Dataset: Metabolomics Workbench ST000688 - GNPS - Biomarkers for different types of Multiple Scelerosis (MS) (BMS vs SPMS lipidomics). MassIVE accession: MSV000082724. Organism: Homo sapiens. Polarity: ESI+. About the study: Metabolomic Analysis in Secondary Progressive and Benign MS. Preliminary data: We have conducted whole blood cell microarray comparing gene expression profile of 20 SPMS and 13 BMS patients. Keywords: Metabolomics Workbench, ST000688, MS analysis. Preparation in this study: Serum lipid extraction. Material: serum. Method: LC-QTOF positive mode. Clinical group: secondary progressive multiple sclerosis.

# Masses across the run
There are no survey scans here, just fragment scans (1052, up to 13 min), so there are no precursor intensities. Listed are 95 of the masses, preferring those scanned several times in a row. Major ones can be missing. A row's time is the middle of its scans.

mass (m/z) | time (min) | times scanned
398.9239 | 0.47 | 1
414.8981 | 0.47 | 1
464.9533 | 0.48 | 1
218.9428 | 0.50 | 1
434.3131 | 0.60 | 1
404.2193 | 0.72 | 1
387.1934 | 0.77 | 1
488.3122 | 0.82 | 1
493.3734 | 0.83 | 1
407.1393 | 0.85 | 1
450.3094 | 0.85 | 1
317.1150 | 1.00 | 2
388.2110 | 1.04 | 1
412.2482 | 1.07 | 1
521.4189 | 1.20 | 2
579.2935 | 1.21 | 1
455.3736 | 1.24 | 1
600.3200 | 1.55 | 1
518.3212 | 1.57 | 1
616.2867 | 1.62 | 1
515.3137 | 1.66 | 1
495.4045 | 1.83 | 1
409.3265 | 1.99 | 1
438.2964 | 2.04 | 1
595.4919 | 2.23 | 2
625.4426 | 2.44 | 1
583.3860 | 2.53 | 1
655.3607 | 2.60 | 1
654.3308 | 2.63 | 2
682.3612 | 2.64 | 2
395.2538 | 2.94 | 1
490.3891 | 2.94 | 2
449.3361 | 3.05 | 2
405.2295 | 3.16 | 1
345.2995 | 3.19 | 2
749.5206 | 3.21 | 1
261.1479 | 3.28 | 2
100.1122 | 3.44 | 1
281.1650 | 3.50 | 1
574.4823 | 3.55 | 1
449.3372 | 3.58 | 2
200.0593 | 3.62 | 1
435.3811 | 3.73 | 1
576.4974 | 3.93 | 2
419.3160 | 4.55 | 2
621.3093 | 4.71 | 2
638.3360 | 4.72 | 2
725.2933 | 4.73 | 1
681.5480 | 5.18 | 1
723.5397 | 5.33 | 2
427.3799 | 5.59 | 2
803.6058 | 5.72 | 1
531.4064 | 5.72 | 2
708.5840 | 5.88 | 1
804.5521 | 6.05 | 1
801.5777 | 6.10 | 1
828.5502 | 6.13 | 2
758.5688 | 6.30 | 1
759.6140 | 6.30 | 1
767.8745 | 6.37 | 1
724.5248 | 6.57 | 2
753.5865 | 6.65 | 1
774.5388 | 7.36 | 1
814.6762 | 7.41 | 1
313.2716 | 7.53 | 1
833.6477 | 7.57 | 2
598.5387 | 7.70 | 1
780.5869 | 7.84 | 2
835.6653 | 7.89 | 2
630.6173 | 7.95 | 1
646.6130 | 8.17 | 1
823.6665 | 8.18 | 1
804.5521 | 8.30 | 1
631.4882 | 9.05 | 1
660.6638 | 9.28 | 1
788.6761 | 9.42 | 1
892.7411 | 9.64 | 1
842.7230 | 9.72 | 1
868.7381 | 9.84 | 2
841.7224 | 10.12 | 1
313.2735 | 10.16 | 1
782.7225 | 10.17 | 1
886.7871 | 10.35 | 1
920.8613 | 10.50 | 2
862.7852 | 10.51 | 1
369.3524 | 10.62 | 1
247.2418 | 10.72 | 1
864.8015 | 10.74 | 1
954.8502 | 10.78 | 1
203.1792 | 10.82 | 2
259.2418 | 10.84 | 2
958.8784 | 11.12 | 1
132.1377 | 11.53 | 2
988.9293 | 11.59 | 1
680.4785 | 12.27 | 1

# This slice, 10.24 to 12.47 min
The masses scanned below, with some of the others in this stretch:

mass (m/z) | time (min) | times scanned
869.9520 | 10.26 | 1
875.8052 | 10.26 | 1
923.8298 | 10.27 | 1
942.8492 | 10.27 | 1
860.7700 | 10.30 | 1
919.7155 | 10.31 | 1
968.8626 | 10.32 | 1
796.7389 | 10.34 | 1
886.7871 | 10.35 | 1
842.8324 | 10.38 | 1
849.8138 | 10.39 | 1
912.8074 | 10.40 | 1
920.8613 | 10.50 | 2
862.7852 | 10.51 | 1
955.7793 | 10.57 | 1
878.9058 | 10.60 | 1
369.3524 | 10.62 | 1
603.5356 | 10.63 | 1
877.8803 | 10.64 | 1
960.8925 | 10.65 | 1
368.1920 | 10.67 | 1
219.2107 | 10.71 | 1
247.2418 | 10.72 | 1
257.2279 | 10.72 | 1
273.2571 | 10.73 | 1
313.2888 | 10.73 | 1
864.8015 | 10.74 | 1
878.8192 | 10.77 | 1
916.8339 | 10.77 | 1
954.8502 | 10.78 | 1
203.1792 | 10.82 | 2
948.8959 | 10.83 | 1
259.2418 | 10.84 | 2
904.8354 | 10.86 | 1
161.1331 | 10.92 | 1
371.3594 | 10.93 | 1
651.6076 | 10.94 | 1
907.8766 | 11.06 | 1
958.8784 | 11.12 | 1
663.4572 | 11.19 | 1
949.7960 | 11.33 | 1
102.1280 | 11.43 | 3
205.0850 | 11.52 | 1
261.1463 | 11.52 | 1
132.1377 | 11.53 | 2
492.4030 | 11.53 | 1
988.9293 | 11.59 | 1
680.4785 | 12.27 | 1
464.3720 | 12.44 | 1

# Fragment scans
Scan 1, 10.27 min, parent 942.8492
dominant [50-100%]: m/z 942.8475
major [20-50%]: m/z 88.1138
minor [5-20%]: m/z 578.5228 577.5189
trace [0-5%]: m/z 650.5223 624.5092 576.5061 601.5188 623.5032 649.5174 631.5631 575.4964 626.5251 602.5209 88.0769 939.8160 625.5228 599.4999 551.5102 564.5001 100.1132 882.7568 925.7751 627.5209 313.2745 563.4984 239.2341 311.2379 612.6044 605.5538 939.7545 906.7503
Tentative composition C60H112NO6+.

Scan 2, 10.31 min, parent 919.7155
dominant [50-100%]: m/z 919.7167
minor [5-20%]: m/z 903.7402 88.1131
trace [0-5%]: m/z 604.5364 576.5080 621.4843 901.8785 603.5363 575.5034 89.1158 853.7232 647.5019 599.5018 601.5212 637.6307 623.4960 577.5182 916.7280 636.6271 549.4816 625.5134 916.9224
Tentative composition C57H100KO6+. This ion alone may not settle the call.

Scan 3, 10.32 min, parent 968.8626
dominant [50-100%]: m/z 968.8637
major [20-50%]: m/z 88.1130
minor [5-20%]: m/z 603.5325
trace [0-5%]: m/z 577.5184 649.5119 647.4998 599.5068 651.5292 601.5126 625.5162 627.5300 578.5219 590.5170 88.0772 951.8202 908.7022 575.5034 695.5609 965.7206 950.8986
Tentative composition C62H114NO6+. This scan alone may not settle the call. Estimated probability 0.77.
Peak formulas, by exact mass: 577.5184 C37H69O4+; 599.5068 C39H67O4+; 603.5325 C39H71O4+; 625.5162 C41H69O4+; 627.5300 C41H71O4+; 968.8637 precursor

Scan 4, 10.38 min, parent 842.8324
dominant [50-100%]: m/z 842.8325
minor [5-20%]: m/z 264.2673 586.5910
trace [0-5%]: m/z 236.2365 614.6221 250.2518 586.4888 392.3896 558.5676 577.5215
Tentatively the lipid Cer 56:3;O2 (C56H107NO3, [M+H]+). Estimated probability 0.62.
Peak formulas, by exact mass: 236.2365 C16H30N+; 250.2518 C17H32N+; 264.2673 C18H34N+; 392.3896 C26H50NO+; 586.5910 C40H76NO+; 614.6221 C42H80NO+; 842.8325 precursor

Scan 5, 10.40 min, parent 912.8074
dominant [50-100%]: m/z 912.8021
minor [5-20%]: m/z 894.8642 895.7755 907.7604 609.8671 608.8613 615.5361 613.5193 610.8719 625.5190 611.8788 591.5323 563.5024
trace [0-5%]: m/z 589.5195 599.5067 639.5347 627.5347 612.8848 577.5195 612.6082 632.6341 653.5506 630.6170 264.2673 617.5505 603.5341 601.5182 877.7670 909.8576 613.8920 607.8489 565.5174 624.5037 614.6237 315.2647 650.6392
Composition C58H106NO6+; not identified further. Estimated probability 0.99. Likely class: Glycerolipids.
Peak formulas, by exact mass: 264.2673 C18H34N+; 563.5024 C36H67O4+; 565.5174 C36H69O4+; 577.5195 C37H69O4+; 589.5195 C38H69O4+; 591.5323 C38H71O4+; 599.5067 C39H67O4+; 601.5182 C39H69O4+; 603.5341 C39H71O4+; 612.6082 C42H78NO+; 613.5193 C40H69O4+; 614.6237 C42H80NO+; 615.5361 C40H71O4+; 617.5505 C40H73O4+; 625.5190 C41H69O4+; 627.5347 C41H71O4+; 630.6170 C42H80NO2+; 632.6341 C42H82NO2+; 639.5347 C42H71O4+; 650.6392 C42H84NO3+; 653.5506 C43H73O4+; 877.7670 C58H101O5+ (loss of H2O + NH3); 895.7755 C58H103O6+ (loss of NH3); 912.8021 precursor

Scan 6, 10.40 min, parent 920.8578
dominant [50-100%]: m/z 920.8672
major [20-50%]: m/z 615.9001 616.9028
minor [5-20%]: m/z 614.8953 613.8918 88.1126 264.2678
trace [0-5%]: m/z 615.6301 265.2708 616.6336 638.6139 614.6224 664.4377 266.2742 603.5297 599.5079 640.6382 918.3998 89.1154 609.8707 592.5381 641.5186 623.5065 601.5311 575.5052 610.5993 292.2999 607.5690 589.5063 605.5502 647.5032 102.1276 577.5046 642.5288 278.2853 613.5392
Tentative composition C58H114NO6+. This scan alone may not settle the call.

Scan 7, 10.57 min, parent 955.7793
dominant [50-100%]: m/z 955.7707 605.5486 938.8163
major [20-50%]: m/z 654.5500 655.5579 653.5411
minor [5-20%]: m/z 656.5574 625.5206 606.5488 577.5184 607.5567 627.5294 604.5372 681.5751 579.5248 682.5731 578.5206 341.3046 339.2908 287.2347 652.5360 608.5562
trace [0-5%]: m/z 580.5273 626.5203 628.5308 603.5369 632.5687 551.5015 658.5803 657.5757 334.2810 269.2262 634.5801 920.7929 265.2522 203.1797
Tentative composition C61H104NaO6+.
Peak formulas, by exact mass: 203.1797 C15H23+; 265.2522 C18H33O+; 269.2262 C20H29+; 339.2908 C21H39O3+; 341.3046 C21H41O3+; 603.5369 C39H71O4+; 655.5579 C41H76NaO4+; 681.5751 C43H78NaO4+; 955.7707 precursor

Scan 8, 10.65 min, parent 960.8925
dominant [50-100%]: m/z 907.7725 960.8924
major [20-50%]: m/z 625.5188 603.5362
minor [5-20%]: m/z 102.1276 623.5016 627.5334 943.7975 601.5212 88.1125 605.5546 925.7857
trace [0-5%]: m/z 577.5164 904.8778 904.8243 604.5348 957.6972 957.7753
Composition C61H118NO6+; not identified further. This scan alone may not settle the call.

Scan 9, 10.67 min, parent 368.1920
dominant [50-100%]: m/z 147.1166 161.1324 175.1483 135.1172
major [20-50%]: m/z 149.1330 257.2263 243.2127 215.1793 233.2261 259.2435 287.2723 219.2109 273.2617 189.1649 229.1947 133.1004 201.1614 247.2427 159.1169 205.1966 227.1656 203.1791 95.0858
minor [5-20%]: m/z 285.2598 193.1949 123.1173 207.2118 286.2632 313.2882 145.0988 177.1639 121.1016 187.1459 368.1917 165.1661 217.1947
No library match. No formula scored well. Fragments with one fitting formula: 161.1324 C12H17+, 159.1169 C12H15+, 149.1330 C11H17+, 147.1166 C11H15+, 135.1172 C10H15+, 123.1173 C9H15+, 121.1016 C9H13+, 95.0858 C7H11+.

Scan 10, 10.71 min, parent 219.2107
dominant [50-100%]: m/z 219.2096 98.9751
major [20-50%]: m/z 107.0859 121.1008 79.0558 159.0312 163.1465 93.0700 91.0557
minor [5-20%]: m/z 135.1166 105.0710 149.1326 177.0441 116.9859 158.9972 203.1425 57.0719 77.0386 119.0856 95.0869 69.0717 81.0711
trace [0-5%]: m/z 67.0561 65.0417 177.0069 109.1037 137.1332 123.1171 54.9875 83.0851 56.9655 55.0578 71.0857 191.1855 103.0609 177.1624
Tentative composition C16H27+.

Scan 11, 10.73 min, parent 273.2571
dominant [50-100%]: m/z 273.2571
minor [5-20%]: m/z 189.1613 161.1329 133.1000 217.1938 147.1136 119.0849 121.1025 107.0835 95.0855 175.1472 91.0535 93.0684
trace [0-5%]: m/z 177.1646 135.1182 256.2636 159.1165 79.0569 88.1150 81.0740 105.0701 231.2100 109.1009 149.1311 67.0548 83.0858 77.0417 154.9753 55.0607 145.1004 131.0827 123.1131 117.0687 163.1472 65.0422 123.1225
Composition C20H33+; not identified further. Estimated probability 1.00.
Peak formulas, by exact mass: 67.0548 C5H7+; 83.0858 C6H11+; 91.0535 C7H7+; 95.0855 C7H11+; 105.0701 C8H9+; 109.1009 C8H13+; 117.0687 C9H9+; 119.0849 C9H11+; 133.1000 C10H13+; 145.1004 C11H13+; 149.1311 C11H17+; 159.1165 C12H15+; 161.1329 C12H17+; 163.1472 C12H19+; 175.1472 C13H19+ (loss of C7H14); 177.1646 C13H21+ (loss of C7H12); 217.1938 C16H25+ (loss of C4H8); 231.2100 C17H27+ (loss of C3H6); 273.2571 precursor

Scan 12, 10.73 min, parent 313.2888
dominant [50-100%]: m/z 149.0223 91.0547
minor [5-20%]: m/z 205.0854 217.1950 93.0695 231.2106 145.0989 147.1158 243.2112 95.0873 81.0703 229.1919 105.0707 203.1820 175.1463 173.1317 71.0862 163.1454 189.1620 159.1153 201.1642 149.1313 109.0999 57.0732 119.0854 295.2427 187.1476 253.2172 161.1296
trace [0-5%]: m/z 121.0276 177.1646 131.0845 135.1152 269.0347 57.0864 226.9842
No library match. No formula scored well. Fragments with one fitting formula: 119.0854 C9H11+, 105.0707 C8H9+, 93.0695 C7H9+, 91.0547 C7H7+, 81.0703 C6H9+, 71.0862 C5H11+.

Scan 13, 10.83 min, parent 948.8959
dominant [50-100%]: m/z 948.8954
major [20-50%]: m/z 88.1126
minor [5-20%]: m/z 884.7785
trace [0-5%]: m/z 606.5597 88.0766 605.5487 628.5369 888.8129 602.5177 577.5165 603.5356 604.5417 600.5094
Tentative composition C60H118NO6+. Estimated probability 0.80.
Peak formulas, by exact mass: 605.5487 C39H73O4+; 948.8954 precursor

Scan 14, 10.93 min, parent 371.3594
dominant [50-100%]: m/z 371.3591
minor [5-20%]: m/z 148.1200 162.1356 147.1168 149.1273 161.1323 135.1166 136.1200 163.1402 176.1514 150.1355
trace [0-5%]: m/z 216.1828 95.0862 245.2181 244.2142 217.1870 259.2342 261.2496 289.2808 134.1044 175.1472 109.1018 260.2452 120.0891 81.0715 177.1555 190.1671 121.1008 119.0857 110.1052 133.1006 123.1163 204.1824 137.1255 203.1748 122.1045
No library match. No formula scored well. Fragments with one fitting formula: 161.1323 C12H17+, 149.1273 C6H17N2O2+, 147.1168 C11H15+, 135.1166 C10H15+, 133.1006 C10H13+, 123.1163 C9H15+, 121.1008 C9H13+, 119.0857 C9H11+, 109.1018 C8H13+, 95.0862 C7H11+.

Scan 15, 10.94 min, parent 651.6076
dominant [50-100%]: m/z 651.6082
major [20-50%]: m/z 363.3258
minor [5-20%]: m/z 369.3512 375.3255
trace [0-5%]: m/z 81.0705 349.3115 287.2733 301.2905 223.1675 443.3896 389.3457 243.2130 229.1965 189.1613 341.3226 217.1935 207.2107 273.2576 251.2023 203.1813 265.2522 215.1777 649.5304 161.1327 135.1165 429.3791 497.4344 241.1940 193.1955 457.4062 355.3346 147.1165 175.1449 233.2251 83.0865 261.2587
Tentatively the lipid CE 18:1 (C45H78O2, [M+H]+). Estimated probability 0.59.
Peak formulas, by exact mass: 81.0705 C6H9+; 223.1675 C14H23O2+; 287.2733 C21H35+; 301.2905 C22H37+; 349.3115 C23H41O2+; 363.3258 C24H43O2+; 369.3512 C27H45+; 375.3255 C25H43O2+; 443.3896 C30H51O2+; 651.6082 precursor

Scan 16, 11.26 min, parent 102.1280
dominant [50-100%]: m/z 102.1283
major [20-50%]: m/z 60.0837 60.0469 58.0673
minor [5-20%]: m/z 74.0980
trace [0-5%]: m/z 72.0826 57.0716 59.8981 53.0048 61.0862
Tentative composition C6H16N+. Some main peaks are unassigned, so the spectrum may be mixed.

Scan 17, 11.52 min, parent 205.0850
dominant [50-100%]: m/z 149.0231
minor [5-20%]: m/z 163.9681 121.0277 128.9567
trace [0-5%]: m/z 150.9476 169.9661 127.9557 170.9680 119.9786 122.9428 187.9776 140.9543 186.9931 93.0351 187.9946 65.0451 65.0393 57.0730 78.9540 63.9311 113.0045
Likely Monobutyl phthalate, CCCCOC(=O)c1ccccc1C(=O)O or a close isomer (C12H14O4, [M+H-H2O]+). Estimated probability 0.83.
Peak formulas, by exact mass: 121.0277 C7H5O2+ (loss of C5H8O); 149.0231 C8H5O3+ (loss of C4H8)
Ranked candidates for C12H14O4 [M+H-H2O]+: Monobutyl phthalate, CCCCOC(=O)c1ccccc1C(=O)O 40%; not listed 60%

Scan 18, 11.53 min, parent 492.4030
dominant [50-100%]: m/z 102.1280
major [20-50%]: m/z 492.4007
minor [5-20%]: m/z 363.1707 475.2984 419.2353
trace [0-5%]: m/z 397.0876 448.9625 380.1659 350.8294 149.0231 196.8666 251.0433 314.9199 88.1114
Tentative composition C30H54NO4+. This scan alone may not settle the call. Estimated probability 0.80.

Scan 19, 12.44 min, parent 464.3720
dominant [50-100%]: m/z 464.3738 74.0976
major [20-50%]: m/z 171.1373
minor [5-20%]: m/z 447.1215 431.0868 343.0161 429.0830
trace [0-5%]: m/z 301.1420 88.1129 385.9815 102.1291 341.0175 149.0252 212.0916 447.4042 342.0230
Tentative composition C28H50NO4+. Estimated probability 0.76.
Peak formulas, by exact mass: 74.0976 C4H12N+; 88.1129 C5H14N+; 171.1373 C10H19O2+; 464.3738 precursor

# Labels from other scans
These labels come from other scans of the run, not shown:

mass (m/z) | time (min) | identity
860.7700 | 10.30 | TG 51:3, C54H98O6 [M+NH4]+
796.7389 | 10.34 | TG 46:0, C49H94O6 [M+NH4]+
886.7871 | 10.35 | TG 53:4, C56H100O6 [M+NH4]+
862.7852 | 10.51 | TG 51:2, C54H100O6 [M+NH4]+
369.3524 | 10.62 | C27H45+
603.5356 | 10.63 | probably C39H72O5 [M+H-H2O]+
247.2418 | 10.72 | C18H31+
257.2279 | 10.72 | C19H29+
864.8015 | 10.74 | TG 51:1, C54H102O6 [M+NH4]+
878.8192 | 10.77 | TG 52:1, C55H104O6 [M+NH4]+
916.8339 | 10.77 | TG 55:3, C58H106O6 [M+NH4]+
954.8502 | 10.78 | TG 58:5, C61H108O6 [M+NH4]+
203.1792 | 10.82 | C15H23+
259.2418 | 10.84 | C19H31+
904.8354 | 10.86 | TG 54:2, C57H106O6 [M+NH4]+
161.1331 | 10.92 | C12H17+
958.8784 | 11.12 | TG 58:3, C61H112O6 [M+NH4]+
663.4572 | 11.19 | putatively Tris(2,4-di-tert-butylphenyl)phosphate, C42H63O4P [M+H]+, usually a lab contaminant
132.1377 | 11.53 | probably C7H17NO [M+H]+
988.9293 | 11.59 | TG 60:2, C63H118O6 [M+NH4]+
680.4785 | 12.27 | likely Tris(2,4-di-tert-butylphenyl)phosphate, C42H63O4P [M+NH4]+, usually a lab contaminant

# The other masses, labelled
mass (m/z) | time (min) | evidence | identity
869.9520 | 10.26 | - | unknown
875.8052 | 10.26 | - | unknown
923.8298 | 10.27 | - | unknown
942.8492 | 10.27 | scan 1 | tentatively C60H112NO6+
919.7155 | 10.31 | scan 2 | tentatively C57H100KO6+
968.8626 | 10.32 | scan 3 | tentatively C62H114NO6+
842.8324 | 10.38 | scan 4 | tentatively Cer 56:3;O2, C56H107NO3 [M+H]+
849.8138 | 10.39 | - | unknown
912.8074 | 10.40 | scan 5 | C58H106NO6+
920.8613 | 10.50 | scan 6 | tentatively C58H114NO6+
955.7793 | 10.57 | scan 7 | tentatively C61H104NaO6+
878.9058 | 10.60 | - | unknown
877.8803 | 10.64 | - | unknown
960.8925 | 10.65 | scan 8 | probably C61H118NO6+
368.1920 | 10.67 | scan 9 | unknown
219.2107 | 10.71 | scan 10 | tentatively C16H27+
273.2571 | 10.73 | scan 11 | C20H33+
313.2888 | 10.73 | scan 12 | unknown
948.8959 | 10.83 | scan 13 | tentatively C60H118NO6+
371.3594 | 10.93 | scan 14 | unknown
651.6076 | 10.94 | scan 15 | tentatively CE 18:1, C45H78O2 [M+H]+
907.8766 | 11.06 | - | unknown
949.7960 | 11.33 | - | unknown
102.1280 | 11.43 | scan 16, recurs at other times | tentatively C6H16N+ (the spectrum may be mixed) (perhaps background, or a peak's tail)
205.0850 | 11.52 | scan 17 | likely Monobutyl phthalate or an isomer, C12H14O4 [M+H-H2O]+, usually a lab contaminant
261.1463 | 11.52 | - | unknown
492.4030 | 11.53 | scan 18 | tentatively C30H54NO4+
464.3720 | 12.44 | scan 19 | tentatively C28H50NO4+